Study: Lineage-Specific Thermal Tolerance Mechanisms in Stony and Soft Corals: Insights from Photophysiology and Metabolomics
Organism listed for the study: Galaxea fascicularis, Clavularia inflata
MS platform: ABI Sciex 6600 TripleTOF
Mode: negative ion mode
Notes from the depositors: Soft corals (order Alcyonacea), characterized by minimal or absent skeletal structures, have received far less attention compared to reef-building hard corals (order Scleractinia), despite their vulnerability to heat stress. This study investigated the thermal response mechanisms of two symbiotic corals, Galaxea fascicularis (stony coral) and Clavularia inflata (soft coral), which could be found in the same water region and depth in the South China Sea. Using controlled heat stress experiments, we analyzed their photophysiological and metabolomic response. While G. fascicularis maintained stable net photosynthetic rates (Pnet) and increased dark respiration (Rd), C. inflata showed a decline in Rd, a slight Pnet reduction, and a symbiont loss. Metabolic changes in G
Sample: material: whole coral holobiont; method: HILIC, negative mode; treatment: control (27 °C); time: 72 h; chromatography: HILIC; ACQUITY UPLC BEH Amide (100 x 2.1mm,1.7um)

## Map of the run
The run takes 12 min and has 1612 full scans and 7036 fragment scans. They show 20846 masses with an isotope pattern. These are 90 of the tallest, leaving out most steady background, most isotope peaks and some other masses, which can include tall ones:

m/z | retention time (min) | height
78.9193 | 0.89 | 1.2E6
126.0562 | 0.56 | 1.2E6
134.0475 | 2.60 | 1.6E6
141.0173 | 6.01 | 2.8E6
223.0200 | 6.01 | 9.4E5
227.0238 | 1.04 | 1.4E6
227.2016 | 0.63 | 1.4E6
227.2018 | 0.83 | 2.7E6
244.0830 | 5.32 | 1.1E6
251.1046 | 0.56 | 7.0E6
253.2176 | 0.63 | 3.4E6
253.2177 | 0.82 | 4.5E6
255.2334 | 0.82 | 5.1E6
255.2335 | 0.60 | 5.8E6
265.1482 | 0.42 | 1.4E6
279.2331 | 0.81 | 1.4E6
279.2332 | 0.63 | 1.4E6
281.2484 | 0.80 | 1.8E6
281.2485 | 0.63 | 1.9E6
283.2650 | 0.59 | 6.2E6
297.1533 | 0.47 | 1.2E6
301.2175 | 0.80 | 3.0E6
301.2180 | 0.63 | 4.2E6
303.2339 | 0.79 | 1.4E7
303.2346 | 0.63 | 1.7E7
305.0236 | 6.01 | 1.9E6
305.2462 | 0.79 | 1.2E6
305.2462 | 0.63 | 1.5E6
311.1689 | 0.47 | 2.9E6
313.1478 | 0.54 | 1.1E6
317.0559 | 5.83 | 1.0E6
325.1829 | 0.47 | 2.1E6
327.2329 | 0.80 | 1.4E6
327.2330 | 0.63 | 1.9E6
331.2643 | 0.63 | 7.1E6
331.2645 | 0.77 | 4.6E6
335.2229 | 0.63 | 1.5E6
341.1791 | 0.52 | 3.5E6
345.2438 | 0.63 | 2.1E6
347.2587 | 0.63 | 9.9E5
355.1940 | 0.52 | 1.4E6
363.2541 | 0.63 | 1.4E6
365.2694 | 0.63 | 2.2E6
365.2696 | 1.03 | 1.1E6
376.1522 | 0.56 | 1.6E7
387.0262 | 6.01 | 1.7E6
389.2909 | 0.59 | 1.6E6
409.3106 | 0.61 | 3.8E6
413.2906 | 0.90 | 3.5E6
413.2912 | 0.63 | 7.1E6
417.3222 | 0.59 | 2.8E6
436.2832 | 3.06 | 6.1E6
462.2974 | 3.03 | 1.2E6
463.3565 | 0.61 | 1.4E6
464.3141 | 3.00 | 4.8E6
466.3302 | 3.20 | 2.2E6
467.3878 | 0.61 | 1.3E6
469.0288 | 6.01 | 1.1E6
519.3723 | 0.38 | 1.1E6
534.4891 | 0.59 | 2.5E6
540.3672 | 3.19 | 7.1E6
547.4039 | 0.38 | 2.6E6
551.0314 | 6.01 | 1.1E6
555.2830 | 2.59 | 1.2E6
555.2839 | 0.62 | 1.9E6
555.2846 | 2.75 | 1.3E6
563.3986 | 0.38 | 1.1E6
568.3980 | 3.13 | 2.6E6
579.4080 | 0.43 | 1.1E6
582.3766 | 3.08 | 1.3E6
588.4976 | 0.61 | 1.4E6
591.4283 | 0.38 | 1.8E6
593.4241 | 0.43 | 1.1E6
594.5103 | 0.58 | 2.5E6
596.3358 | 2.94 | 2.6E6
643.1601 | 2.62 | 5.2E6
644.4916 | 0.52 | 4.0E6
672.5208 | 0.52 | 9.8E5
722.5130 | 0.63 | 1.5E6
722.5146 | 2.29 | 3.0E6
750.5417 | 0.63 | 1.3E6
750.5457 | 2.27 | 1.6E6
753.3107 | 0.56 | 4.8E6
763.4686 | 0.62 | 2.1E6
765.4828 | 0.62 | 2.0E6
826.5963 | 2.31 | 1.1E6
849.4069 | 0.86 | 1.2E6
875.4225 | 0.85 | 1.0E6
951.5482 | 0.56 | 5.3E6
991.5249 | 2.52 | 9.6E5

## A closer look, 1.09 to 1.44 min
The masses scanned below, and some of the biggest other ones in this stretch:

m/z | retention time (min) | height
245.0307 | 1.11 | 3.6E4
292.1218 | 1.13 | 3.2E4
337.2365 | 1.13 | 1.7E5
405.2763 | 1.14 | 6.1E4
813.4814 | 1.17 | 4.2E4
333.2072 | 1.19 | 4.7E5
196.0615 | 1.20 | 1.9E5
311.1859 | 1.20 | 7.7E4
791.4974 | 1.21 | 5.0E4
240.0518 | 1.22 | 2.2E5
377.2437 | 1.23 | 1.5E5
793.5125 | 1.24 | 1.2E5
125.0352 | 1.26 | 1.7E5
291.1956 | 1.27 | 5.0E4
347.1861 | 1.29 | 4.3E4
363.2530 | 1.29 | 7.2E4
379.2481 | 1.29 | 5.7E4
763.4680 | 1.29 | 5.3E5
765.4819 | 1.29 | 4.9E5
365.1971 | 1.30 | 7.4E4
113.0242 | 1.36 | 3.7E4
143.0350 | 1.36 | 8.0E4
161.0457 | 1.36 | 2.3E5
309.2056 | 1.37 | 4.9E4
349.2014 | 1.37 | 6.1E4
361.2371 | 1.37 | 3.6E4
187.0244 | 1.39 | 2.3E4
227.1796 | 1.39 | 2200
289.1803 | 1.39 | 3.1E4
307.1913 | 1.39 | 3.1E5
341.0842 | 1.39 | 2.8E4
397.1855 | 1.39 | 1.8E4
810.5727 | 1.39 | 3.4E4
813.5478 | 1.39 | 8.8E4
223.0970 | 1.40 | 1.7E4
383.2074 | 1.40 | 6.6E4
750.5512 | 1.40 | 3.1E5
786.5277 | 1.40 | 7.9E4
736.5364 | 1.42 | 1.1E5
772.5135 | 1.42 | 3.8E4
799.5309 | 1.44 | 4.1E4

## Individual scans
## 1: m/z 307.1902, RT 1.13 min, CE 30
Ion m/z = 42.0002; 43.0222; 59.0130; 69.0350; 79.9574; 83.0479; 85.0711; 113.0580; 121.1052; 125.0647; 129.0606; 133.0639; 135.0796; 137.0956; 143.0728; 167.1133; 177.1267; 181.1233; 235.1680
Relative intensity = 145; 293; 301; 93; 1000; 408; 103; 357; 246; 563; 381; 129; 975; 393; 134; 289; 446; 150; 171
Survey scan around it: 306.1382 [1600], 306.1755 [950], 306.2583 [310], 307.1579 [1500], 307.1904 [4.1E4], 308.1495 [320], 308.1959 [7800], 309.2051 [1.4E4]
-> Ion formula probably C18H27O4-. This scan alone may not settle the call.

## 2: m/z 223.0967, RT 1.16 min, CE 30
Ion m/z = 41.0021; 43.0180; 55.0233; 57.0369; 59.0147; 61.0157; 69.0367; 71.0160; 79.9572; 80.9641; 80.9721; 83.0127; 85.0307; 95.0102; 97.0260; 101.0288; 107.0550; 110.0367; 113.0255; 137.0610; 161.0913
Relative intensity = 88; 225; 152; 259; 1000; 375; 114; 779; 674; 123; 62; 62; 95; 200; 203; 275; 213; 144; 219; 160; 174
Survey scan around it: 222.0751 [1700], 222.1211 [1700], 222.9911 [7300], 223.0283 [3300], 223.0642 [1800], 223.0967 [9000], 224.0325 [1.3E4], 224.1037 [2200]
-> Ion formula probably C12H15O4-. Much of the strong signal is not assigned to this ion. The spectrum may be mixed.

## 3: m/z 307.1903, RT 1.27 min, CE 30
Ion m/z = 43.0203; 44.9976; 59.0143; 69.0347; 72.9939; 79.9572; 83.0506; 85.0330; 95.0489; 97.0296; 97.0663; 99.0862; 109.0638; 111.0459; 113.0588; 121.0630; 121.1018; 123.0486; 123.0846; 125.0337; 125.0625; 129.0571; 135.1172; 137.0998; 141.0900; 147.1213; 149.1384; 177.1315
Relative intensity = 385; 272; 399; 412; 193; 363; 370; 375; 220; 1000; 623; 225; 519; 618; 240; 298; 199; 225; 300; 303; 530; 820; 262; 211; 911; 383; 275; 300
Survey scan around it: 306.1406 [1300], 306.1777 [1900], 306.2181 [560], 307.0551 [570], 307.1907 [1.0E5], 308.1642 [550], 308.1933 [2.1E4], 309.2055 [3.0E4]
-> Ion formula probably C18H27O4-. This scan alone may not settle the call. Much of the strong signal is not assigned to this ion.

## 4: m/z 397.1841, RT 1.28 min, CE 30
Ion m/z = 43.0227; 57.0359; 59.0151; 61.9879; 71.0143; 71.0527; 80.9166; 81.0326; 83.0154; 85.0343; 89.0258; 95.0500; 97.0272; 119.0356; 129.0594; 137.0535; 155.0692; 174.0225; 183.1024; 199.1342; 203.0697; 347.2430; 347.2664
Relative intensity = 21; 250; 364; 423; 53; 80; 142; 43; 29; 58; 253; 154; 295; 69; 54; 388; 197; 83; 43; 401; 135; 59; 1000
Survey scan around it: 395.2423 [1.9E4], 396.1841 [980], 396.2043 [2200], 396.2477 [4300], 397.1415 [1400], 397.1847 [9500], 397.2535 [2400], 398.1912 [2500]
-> Ion formula probably C20H29O8-. This scan alone may not settle the call. Much of the strong signal is not assigned to this ion.

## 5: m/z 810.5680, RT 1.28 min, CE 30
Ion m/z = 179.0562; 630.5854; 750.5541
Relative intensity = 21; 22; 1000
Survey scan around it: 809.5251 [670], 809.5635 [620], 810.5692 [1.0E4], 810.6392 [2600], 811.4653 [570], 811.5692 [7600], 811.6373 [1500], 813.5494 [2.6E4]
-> Ion C45H80NO11-, likely [M+CH3COO]- of C43H77NO9; structure open. Confidence 0.79.
Assigned peaks:
- m/z 750.5541 C43H76NO9- (C2H4O2 lost)

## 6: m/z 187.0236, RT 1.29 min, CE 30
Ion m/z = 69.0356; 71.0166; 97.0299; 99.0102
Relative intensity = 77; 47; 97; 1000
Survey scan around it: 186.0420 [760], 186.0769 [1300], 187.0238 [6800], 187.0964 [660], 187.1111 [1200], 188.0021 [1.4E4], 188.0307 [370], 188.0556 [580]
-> Ion formula probably C7H7O6-. Another ion of the same compound would help confirm this.

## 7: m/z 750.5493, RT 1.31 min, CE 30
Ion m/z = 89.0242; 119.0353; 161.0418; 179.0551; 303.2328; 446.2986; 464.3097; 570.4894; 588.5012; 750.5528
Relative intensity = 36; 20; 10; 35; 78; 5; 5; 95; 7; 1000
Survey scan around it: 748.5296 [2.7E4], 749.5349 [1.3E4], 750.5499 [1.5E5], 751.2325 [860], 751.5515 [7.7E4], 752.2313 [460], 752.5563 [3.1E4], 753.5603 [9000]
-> Comes out with scan 5, and the two masses fit one molecule, C43H77NO9, as [M+CH3COO]- there and [M-H]- here. So this ion is probably C43H76NO9-.
Assigned peaks:
- m/z 89.0242 C3H5O3-
- m/z 119.0353 C4H7O4-
- m/z 179.0551 C6H11O6-
- m/z 303.2328 C20H31O2-
- m/z 570.4894 C37H64NO3-
- m/z 588.5012 C37H66NO4-
- m/z 750.5528 C43H76NO9- (precursor)

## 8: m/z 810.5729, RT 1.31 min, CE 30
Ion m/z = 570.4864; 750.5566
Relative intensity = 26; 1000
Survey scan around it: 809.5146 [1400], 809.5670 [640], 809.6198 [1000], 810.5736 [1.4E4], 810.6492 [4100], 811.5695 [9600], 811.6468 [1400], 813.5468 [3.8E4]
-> Ion C45H80NO11-, likely [M+CH3COO]- of C43H77NO9; structure open. Confidence 0.79.
Assigned peaks:
- m/z 750.5566 C43H76NO9- (C2H4O2 lost)

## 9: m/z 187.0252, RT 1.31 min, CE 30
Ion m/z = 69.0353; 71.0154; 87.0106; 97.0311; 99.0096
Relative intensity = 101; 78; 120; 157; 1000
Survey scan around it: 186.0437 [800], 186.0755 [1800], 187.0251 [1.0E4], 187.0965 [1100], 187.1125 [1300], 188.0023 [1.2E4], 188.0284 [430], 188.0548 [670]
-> Ion formula C7H7O6-; adduct and structure open. Confidence 1.00.
Assigned peaks:
- m/z 69.0353 C4H5O-
- m/z 99.0096 C4H3O3- (C3H4O3 lost)

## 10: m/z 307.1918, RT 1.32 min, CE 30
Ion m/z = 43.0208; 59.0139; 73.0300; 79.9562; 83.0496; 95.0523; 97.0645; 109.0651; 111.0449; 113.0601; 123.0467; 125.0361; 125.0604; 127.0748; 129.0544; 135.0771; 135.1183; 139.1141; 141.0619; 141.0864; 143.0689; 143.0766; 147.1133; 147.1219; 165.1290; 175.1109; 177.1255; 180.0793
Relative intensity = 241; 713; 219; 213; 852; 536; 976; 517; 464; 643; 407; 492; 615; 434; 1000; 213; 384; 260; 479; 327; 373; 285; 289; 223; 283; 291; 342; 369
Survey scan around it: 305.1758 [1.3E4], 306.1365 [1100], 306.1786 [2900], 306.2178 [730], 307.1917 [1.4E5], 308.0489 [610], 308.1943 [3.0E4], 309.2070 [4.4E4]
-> Ion formula probably C18H27O4-. This scan alone may not settle the call.

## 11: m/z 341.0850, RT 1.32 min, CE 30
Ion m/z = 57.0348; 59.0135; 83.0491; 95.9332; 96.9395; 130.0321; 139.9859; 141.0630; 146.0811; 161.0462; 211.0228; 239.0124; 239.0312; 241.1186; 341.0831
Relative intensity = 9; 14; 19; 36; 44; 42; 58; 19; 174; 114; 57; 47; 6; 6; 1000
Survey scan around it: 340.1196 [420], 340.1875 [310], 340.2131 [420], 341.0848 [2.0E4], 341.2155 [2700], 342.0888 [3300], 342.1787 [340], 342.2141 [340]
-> Fragments with one fitting formula: 59.0135 C2H3O2-, 57.0348 C3H5O-.

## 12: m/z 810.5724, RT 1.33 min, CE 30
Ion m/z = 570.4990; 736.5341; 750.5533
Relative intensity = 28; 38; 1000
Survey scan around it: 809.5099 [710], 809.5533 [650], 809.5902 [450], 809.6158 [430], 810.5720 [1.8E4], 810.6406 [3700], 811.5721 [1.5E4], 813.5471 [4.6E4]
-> Ion C45H80NO11-, likely [M+CH3COO]- of C43H77NO9; structure open. Confidence 0.79.
Assigned peaks:
- m/z 750.5533 C43H76NO9- (C2H4O2 lost)

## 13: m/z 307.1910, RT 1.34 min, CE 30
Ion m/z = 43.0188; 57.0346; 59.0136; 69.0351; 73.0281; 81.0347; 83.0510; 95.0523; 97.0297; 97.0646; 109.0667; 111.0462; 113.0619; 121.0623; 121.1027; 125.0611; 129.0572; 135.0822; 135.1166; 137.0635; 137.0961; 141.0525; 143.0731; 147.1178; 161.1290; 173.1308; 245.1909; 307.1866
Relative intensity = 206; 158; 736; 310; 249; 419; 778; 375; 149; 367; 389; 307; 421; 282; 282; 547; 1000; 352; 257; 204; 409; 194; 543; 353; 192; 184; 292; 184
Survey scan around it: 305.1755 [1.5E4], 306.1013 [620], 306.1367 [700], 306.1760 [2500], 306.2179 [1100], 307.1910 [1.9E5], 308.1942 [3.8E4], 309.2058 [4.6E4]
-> Ion formula C18H27O4-; adduct and structure open.

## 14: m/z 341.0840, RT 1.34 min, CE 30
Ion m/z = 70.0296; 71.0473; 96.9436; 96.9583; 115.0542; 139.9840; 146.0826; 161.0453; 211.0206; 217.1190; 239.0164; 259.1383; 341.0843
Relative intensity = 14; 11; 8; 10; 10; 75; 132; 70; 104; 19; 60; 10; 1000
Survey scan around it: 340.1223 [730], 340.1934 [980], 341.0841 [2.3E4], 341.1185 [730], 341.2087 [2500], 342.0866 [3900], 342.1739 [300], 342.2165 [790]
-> Ion C11H21N2O6S2-, likely [M-H]- of C11H22N2O6S2; structure open. Confidence 0.94. Class: Carboxylic acids and derivatives.
Assigned peaks:
- m/z 70.0296 C3H4NO-
- m/z 139.9840 C2H6NO2S2-
- m/z 146.0826 C6H12NO3-
- m/z 161.0453 C6H9O5-
- m/z 211.0206 C5H11N2O3S2-
- m/z 217.1190 C9H17N2O4-
- m/z 239.0164 C6H11N2O4S2-
- m/z 341.0843 C11H21N2O6S2- (precursor)
Ranked candidates for C11H22N2O6S2 [M-H]-:
- CC(C)(CO)C(O)C(=O)NCCC(=O)NCCS(=O)(=O)S (in silico) 0.12
- other 0.88

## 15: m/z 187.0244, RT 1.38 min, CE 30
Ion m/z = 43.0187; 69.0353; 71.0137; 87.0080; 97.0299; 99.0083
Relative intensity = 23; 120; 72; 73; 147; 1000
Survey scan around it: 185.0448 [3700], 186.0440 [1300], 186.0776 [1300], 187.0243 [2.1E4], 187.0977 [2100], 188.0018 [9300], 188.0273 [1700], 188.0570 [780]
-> Ion C7H7O6-, likely [M-H]- of C7H8O6; structure open. Confidence 0.98.
Assigned peaks:
- m/z 69.0353 C4H5O-
- m/z 71.0137 C3H3O2-
- m/z 87.0080 C3H3O3-
- m/z 97.0299 C5H5O2- (C2H2O4 lost)
- m/z 99.0083 C4H3O3- (C3H4O3 lost)
Ranked candidates for C7H8O6 [M-H]-:
- 2,4-dioxoheptanedioic acid, O=C(O)CCC(=O)CC(=O)C(=O)O (in silico) 0.12
- 2,4-dihydroxy-6-methylidene-5-oxooxane-2-carboxylic acid, C=C1OC(O)(C(=O)O)CC(O)C1=O 0.04
- other 0.84

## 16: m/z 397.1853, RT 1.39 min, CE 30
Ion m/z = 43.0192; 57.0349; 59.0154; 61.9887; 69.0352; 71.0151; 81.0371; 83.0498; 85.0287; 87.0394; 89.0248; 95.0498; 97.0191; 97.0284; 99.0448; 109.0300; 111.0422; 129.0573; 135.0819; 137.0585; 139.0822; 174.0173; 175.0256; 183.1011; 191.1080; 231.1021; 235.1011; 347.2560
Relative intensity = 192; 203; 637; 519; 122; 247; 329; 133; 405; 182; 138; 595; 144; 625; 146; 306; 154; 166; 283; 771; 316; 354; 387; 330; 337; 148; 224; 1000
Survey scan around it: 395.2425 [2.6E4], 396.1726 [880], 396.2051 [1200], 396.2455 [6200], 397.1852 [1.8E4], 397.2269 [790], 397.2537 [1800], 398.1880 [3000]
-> Ion formula probably C20H29O8-. This scan alone may not settle the call.

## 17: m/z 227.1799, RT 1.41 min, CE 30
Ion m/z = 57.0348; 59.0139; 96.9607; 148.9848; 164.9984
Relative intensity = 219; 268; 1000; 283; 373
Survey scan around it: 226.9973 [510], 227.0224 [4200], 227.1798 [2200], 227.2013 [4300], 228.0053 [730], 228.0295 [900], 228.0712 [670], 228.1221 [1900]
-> Not annotated. The spectrum may be mixed.

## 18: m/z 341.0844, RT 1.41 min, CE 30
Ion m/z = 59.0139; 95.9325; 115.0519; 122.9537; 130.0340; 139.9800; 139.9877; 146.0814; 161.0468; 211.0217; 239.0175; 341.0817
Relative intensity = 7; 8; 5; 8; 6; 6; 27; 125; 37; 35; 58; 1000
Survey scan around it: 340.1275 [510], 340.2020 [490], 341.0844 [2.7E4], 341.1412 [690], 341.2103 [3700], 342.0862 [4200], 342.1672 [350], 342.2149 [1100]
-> Fragments with one fitting formula: 146.0814 C6H12NO3-, 59.0139 C2H3O2-.

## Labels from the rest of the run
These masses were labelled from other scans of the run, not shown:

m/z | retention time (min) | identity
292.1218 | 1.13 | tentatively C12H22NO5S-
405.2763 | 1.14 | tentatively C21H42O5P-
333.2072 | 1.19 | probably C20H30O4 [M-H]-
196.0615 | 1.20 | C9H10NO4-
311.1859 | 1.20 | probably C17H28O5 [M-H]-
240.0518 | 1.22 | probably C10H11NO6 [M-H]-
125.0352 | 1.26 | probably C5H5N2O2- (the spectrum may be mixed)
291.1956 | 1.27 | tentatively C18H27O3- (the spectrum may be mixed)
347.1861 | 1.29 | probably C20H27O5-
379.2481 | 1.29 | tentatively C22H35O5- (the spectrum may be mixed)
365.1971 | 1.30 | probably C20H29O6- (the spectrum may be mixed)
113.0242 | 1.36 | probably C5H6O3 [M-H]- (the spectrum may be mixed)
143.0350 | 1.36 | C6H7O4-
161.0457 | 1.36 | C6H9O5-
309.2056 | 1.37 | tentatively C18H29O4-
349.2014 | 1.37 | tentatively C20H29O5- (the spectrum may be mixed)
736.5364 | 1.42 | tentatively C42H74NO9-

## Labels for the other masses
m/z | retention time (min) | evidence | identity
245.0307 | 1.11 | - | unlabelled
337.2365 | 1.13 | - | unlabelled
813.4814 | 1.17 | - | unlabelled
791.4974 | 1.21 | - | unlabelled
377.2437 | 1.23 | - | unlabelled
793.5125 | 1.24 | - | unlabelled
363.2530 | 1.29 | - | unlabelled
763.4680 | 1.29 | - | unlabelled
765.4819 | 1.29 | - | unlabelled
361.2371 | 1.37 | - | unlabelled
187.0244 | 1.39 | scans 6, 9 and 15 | probably C7H8O6 [M-H]-
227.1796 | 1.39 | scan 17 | unlabelled
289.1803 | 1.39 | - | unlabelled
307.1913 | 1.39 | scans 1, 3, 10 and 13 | tentatively C18H27O4-
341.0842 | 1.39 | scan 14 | probably C11H22N2O6S2 [M-H]-
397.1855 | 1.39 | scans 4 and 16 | tentatively C20H29O8- (the spectrum may be mixed)
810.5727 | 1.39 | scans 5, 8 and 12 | probably C43H77NO9 [M+CH3COO]-
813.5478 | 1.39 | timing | probably [M+NO3]- of the molecule that gives 810.5727 (C43H77NO9)
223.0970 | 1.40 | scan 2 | tentatively C12H15O4- (the spectrum may be mixed)
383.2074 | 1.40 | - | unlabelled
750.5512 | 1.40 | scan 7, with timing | probably [M-H]- of the molecule that gives 810.5727 (C43H77NO9)
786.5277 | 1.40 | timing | probably [M+Cl]- of the molecule that gives 810.5727 (C43H77NO9)
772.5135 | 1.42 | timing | probably [M+Cl]- of the molecule that gives 736.5364 (tentatively C42H75NO9)
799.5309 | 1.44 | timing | probably [M+NO3]- of the molecule that gives 736.5364 (tentatively C42H75NO9)

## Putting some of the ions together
- At 1.39 min, 4 masses probably come from one molecule, C43H77NO9: 810.5727 [M+CH3COO]-, 750.5512 [M-H]-, 786.5277 [M+Cl]- and 813.5478 [M+NO3]-.
- At 1.42 min, 3 masses probably come from one molecule, C42H75NO9: 736.5364 [M-H]-, 772.5135 [M+Cl]- and 799.5309 [M+NO3]-.